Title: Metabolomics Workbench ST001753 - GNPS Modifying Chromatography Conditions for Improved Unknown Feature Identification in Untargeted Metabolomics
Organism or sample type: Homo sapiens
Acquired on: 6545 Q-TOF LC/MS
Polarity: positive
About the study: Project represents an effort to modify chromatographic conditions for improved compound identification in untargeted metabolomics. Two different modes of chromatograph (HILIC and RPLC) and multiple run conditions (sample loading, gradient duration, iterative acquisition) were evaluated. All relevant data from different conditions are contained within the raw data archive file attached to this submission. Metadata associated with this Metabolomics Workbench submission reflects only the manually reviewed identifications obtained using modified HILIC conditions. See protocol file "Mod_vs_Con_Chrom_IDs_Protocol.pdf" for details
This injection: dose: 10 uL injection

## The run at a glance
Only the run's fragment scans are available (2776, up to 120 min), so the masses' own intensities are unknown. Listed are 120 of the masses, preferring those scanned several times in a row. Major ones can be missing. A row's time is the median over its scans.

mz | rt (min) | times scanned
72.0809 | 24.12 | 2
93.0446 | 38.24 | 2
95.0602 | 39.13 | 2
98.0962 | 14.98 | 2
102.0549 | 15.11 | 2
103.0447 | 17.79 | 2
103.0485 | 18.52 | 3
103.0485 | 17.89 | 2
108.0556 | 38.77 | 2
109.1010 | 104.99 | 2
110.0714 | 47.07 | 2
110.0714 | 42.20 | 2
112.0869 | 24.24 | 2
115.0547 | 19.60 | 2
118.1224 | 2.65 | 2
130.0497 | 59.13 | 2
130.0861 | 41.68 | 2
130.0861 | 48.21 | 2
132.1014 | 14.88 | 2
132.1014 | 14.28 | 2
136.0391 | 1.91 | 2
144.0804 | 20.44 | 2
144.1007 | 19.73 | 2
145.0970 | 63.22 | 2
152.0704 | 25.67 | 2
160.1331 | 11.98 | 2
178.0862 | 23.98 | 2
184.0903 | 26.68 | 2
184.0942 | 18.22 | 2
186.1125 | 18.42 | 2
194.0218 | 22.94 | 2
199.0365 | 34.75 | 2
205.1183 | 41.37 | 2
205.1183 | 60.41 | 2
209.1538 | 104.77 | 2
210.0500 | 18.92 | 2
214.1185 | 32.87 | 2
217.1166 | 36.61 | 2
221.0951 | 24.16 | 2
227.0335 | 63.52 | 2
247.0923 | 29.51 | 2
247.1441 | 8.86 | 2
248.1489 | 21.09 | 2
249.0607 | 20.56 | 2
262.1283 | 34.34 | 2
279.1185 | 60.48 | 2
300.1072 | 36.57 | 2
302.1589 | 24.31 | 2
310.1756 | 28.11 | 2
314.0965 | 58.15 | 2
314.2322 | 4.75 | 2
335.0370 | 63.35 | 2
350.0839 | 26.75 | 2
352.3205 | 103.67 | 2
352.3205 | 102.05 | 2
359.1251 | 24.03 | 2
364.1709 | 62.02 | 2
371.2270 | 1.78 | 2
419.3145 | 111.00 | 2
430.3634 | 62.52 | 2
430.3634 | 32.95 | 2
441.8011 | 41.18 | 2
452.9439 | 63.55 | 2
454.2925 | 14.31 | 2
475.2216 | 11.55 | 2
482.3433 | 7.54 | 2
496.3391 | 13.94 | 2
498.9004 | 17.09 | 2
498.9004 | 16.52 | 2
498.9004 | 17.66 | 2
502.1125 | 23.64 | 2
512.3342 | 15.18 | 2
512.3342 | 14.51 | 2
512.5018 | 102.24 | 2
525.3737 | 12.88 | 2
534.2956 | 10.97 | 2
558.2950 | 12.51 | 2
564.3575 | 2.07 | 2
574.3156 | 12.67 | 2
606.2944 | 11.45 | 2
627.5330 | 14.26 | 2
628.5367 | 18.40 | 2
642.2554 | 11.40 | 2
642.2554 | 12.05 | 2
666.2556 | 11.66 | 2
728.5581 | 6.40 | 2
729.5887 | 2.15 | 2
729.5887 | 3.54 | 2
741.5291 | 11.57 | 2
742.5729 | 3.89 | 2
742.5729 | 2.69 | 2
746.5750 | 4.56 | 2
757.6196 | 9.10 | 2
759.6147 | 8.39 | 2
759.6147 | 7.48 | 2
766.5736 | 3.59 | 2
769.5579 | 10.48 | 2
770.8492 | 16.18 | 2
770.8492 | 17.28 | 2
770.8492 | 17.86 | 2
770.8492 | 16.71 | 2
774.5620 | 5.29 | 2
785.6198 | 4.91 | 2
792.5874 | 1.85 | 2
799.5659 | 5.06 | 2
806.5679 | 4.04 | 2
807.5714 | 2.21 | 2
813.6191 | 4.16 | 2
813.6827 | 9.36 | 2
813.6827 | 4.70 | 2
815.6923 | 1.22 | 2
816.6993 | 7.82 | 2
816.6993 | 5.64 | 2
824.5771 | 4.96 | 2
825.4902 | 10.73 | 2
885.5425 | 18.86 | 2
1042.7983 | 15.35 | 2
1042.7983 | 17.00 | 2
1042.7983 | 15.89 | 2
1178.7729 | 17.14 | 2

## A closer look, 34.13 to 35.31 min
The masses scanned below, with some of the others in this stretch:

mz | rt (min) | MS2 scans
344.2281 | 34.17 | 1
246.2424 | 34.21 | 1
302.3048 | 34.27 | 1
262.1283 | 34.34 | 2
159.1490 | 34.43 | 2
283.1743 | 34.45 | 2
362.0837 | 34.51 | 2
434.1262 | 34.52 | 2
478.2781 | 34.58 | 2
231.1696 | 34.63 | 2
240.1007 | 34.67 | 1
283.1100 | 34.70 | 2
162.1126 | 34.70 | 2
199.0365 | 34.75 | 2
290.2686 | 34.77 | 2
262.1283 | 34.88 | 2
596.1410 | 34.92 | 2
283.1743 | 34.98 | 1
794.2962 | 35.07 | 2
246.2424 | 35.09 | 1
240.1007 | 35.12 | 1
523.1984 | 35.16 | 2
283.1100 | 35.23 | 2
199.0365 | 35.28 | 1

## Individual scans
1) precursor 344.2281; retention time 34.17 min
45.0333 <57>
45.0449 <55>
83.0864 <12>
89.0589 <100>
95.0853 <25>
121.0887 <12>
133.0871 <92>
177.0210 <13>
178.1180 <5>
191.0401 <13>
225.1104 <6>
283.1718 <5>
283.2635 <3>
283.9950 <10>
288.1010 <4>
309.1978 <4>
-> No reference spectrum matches. No formula scored well. Fragments with one fitting formula: 95.0853 C7H11+, 89.0589 C4H9O2+, 45.0333 C2H5O+.

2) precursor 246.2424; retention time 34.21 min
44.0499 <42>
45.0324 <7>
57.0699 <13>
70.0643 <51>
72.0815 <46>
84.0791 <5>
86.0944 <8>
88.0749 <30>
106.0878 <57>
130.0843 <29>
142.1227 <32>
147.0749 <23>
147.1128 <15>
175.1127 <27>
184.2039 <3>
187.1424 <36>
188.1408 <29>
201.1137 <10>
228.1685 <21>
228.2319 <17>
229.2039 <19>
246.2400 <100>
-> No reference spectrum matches. No formula scored well. Losses from the precursor: H2O to 228.2319. Fragments with one fitting formula: 88.0749 C4H10NO+, 57.0699 C4H9+, 44.0499 C2H6N+.

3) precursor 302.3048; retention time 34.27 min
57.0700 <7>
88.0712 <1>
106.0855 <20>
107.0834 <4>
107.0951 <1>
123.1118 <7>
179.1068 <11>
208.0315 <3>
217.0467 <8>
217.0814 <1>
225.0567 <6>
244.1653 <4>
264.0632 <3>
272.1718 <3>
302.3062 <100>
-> The ion is C18H40NO2+.

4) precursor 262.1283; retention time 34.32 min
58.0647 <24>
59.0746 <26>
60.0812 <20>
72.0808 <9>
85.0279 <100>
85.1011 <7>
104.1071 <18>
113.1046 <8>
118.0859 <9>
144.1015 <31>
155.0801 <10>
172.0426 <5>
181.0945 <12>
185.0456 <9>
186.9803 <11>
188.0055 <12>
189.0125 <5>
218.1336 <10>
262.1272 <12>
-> acylcarnitine; CAR 4:1;O2; C11H19NO6; [M+H]+. Only the carbons, unsaturation and extra oxygens of the chain are known.
Peaks:
  58.0647 C3H8N+
  60.0812 C3H10N+
  72.0808 C4H10N+ (C7H10O6 lost)
  85.0279 C4H5O2+ (C7H15NO4 lost)
  85.1011 C6H13+ (C5H7NO6 lost)
  104.1071 C5H14NO+ (C6H6O5 lost)
  118.0859 C5H12NO2+ (C6H8O4 lost)
  144.1015 C7H14NO2+ (C4H6O4 lost)
  262.1272 C11H20NO6+ precursor

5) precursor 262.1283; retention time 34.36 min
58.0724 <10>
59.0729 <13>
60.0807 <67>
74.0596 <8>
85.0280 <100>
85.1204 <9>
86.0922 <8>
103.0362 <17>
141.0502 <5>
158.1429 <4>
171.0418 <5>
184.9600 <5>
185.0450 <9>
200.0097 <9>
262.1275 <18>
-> Lipid: CAR 4:1;O2 (C11H19NO6, [M+H]+). Only the carbons, unsaturation and extra oxygens of the chain are known.
Peaks:
  60.0807 C3H10N+
  74.0596 C3H8NO+ (C8H12O5 lost)
  85.0280 C4H5O2+ (C7H15NO4 lost)
  185.0450 C8H9O5+
  262.1275 C11H20NO6+ precursor

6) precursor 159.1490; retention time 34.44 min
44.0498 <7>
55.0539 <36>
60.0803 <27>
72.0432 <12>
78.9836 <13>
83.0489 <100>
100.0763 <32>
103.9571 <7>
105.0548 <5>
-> The ion is C8H19N2O+.
Peaks:
  44.0498 C2H6N+ (C6H13NO lost)
  55.0539 C4H7+ (C4H12N2O lost)
  60.0803 C3H10N+ (C5H9NO lost)
  83.0489 C5H7O+
  100.0763 C5H10NO+ (C3H9N lost)
Chance of each structure for C8H19N2O [M]+:
  (5-amino-5-oxopentyl)-trimethylazanium, C[N+](C)(C)CCCCC(N)=O: 0.07
  (5-amino-5-oxopentan-2-yl)-trimethylazanium, CC(CCC(N)=O)[N+](C)(C)C: 0.04
  CC(CC(N)=O)C[N+](C)(C)C (in silico): 0.03
  none of these: 0.86

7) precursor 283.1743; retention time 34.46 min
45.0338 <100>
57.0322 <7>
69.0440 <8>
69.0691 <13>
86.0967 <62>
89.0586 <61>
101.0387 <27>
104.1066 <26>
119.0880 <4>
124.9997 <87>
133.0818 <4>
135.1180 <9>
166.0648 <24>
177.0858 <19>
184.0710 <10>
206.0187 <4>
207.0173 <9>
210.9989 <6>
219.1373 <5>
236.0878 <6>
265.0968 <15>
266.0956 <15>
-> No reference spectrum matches. No formula scored well. Fragments with one fitting formula: 104.1066 C5H14NO+, 86.0967 C5H12N+, 69.0691 C5H9+, 69.0440 C3H5N2+, 45.0338 C2H5O+.

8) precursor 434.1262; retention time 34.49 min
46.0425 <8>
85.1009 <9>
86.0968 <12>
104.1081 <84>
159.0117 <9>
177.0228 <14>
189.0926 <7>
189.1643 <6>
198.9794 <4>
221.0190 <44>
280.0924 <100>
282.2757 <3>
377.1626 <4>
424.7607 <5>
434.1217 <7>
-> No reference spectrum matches. No formula scored well. Fragments with one fitting formula: 86.0968 C5H12N+, 85.1009 C6H13+.

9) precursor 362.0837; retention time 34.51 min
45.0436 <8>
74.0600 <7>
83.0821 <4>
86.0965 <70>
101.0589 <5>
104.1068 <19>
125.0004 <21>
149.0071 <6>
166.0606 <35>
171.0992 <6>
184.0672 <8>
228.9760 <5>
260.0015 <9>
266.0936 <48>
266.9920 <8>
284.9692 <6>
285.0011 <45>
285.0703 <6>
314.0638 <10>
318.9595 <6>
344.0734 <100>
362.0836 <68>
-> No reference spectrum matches. No formula scored well. Losses from the precursor: H2O to 344.0734. Fragments with one fitting formula: 104.1068 C5H14NO+, 86.0965 C5H12N+, 74.0600 C3H8NO+.

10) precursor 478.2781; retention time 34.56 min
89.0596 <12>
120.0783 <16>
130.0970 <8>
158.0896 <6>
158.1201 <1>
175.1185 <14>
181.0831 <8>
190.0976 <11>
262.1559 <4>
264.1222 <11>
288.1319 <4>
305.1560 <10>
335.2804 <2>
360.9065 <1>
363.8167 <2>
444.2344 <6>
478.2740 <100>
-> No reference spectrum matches. No formula scored well. Fragments with one fitting formula: 130.0970 C5H12N3O+, 89.0596 C4H9O2+.

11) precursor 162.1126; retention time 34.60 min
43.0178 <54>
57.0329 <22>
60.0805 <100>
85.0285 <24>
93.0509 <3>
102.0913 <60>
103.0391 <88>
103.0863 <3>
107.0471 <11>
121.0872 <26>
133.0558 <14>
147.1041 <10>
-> The ion is C7H16NO3+. Class: Organonitrogen compounds.
Peaks:
  43.0178 C2H3O+ (C5H13NO2 lost)
  57.0329 C3H5O+ (C4H11NO2 lost)
  60.0805 C3H10N+ (C4H6O3 lost)
  85.0285 C4H5O2+
  102.0913 C5H12NO+ (C2H4O2 lost)
  103.0391 C4H7O3+ (C3H9N lost)

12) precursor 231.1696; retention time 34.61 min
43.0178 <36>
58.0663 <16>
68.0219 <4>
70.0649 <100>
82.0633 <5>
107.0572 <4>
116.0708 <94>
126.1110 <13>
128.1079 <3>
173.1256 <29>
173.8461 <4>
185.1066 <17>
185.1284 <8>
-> The ion is C11H23N2O3+.
Peaks:
  43.0178 C2H3O+ (C9H20N2O2 lost)
  70.0649 C4H8N+ (C7H15NO3 lost)
  116.0708 C5H10NO2+ (C6H13NO lost)
  185.1284 C9H17N2O2+ (C2H6O lost)

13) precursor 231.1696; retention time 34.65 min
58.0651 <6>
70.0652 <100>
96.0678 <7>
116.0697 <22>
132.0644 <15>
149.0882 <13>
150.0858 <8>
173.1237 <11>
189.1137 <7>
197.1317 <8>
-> The ion is C11H23N2O3+.
Peaks:
  58.0651 C3H8N+ (C8H15NO3 lost)
  70.0652 C4H8N+ (C7H15NO3 lost)
  116.0697 C5H10NO2+ (C6H13NO lost)
  132.0644 C5H10NO3+ (C6H13N lost)

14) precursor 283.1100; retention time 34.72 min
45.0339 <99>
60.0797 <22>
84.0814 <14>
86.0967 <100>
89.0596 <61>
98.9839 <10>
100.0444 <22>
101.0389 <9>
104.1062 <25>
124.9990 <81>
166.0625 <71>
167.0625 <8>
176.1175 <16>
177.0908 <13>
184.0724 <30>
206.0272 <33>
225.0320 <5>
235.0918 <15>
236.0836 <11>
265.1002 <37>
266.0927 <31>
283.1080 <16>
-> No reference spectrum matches. No formula scored well. Losses from the precursor: H2O to 265.1002. Fragments with one fitting formula: 104.1062 C5H14NO+, 101.0389 C8H5+, 89.0596 C4H9O2+, 86.0967 C5H12N+, 45.0339 C2H5O+.

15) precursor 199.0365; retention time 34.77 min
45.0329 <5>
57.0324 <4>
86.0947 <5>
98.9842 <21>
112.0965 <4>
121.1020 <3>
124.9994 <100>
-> Best ion formula, uncertain: C5H12O6P+.
Peaks:
  45.0329 C2H5O+ (C3H7O5P lost)
  57.0324 C3H5O+ (C2H7O5P lost)
  98.9842 H4O4P+ (C5H8O2 lost)
  124.9994 C2H6O4P+ (C3H6O2 lost)

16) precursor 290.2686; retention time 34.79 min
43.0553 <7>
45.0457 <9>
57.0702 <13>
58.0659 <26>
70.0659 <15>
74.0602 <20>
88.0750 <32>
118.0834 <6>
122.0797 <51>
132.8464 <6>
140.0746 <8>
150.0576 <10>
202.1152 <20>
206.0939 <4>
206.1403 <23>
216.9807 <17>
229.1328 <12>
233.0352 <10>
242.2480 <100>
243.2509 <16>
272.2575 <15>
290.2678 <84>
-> Ion C16H36NO3+, likely [M+H]+ of C16H35NO3; structure open.
Peaks:
  57.0702 C4H9+
  58.0659 C3H8N+
  70.0659 C4H8N+
  74.0602 C3H8NO+
  88.0750 C4H10NO+
  242.2480 C15H32NO+ (CH4O2 lost)
  272.2575 C16H34NO2+ (H2O lost)
  290.2678 C16H36NO3+ precursor

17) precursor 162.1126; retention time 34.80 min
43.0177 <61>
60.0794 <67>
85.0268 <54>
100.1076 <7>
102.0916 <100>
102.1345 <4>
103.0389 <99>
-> Level 2: Carnitine | C7H16NO3 | [M]+ | C[N+](C)(C)CC(O)CC(=O)O.
Peaks:
  43.0177 C2H3O+ (C5H13NO2 lost)
  102.0916 C5H12NO+ (C2H4O2 lost)
  103.0389 C4H7O3+ (piece *CC(O)CC(=O)O)

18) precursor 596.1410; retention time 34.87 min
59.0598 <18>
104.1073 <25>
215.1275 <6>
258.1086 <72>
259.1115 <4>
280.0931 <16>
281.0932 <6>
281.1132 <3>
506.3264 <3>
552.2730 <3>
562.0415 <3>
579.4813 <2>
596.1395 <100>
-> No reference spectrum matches. No formula scored well. Fragments with one fitting formula: 104.1073 C5H14NO+, 59.0598 C2H7N2+.

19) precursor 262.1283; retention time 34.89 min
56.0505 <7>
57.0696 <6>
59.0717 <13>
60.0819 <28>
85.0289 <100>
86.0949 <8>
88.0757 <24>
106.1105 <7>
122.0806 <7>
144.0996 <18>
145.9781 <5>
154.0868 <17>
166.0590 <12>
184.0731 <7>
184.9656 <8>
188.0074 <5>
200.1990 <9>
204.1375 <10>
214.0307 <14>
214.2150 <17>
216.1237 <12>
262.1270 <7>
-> Lipid: CAR 4:1;O2 (C11H19NO6, [M+H]+).
Peaks:
  57.0696 C4H9+
  85.0289 C4H5O2+ (C7H15NO4 lost)
  88.0757 C4H10NO+ (C7H10O5 lost)
  122.0806 C4H12NO3+ (C7H8O3 lost)
  154.0868 C8H12NO2+ (C3H8O4 lost)
  216.1237 C10H18NO4+ (CH2O2 lost)
  262.1270 C11H20NO6+ precursor

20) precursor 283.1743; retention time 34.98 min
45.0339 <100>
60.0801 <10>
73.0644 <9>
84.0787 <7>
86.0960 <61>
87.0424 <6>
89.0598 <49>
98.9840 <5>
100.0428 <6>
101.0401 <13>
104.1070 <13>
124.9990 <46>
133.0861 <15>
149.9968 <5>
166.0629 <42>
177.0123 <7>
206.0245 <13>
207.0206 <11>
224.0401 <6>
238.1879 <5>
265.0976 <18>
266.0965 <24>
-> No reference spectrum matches. No formula scored well. Fragments with one fitting formula: 133.0861 C6H13O3+, 104.1070 C5H14NO+, 89.0598 C4H9O2+, 86.0960 C5H12N+, 73.0644 C4H9O+, 60.0801 C3H10N+, 45.0339 C2H5O+.

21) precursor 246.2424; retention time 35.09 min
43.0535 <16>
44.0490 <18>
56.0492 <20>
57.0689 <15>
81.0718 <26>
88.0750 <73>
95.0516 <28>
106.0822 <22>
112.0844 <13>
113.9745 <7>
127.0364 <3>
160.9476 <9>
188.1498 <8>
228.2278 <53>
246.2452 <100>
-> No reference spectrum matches. No formula scored well. Fragments with one fitting formula: 88.0750 C4H10NO+, 44.0490 C2H6N+.

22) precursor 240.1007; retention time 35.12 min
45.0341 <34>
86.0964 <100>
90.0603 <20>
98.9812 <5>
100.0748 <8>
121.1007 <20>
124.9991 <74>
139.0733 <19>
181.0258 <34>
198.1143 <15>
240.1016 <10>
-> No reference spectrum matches. No formula scored well. Fragments with one fitting formula: 121.1007 C9H13+, 86.0964 C5H12N+.

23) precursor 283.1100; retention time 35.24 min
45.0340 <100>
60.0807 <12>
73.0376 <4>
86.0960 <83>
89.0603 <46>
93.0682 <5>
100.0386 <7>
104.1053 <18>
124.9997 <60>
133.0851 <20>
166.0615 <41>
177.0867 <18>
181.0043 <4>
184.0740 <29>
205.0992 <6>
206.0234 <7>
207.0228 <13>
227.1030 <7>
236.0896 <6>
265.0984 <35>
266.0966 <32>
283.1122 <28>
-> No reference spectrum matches. No formula scored well. Losses from the precursor: H2O to 265.0984. Fragments with one fitting formula: 100.0386 C4H6NO2+, 86.0960 C5H12N+, 60.0807 C3H10N+, 45.0340 C2H5O+.

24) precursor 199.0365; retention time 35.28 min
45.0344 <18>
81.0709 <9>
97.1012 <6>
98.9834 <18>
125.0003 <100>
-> Best ion formula, uncertain: C5H12O6P+.
Peaks:
  45.0344 C2H5O+ (C3H7O5P lost)
  98.9834 H4O4P+ (C5H8O2 lost)
  125.0003 C2H6O4P+ (C3H6O2 lost)

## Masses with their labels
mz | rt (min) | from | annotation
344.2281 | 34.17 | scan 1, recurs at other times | no label (perhaps background, or a peak's tail)
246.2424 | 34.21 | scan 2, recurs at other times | no label (perhaps background, or a peak's tail)
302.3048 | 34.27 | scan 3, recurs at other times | probably C18H40NO2+ (perhaps background, or a peak's tail)
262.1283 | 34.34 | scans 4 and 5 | CAR 4:1;O2, C11H19NO6 [M+H]+
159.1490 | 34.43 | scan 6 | C8H19N2O+
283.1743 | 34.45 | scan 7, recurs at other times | no label (perhaps background, or a peak's tail)
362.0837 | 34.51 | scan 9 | no label
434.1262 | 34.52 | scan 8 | no label
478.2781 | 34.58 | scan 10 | no label
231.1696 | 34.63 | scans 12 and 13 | C11H23N2O3+
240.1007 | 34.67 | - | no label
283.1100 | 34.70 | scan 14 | no label
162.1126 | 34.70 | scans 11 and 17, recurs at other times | putatively Carnitine, C7H16NO3 [M]+ (perhaps background, or a peak's tail)
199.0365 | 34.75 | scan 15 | tentatively C5H12O6P+
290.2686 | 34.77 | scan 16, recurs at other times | probably C16H35NO3 [M+H]+ (perhaps background, or a peak's tail)
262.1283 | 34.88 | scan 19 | CAR 4:1;O2, C11H19NO6 [M+H]+
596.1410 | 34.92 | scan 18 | no label
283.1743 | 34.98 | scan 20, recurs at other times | no label (perhaps background, or a peak's tail)
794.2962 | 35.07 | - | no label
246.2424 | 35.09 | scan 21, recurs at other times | no label (perhaps background, or a peak's tail)
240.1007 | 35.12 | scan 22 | no label
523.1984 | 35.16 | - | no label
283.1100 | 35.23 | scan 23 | no label
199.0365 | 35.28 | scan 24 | tentatively C5H12O6P+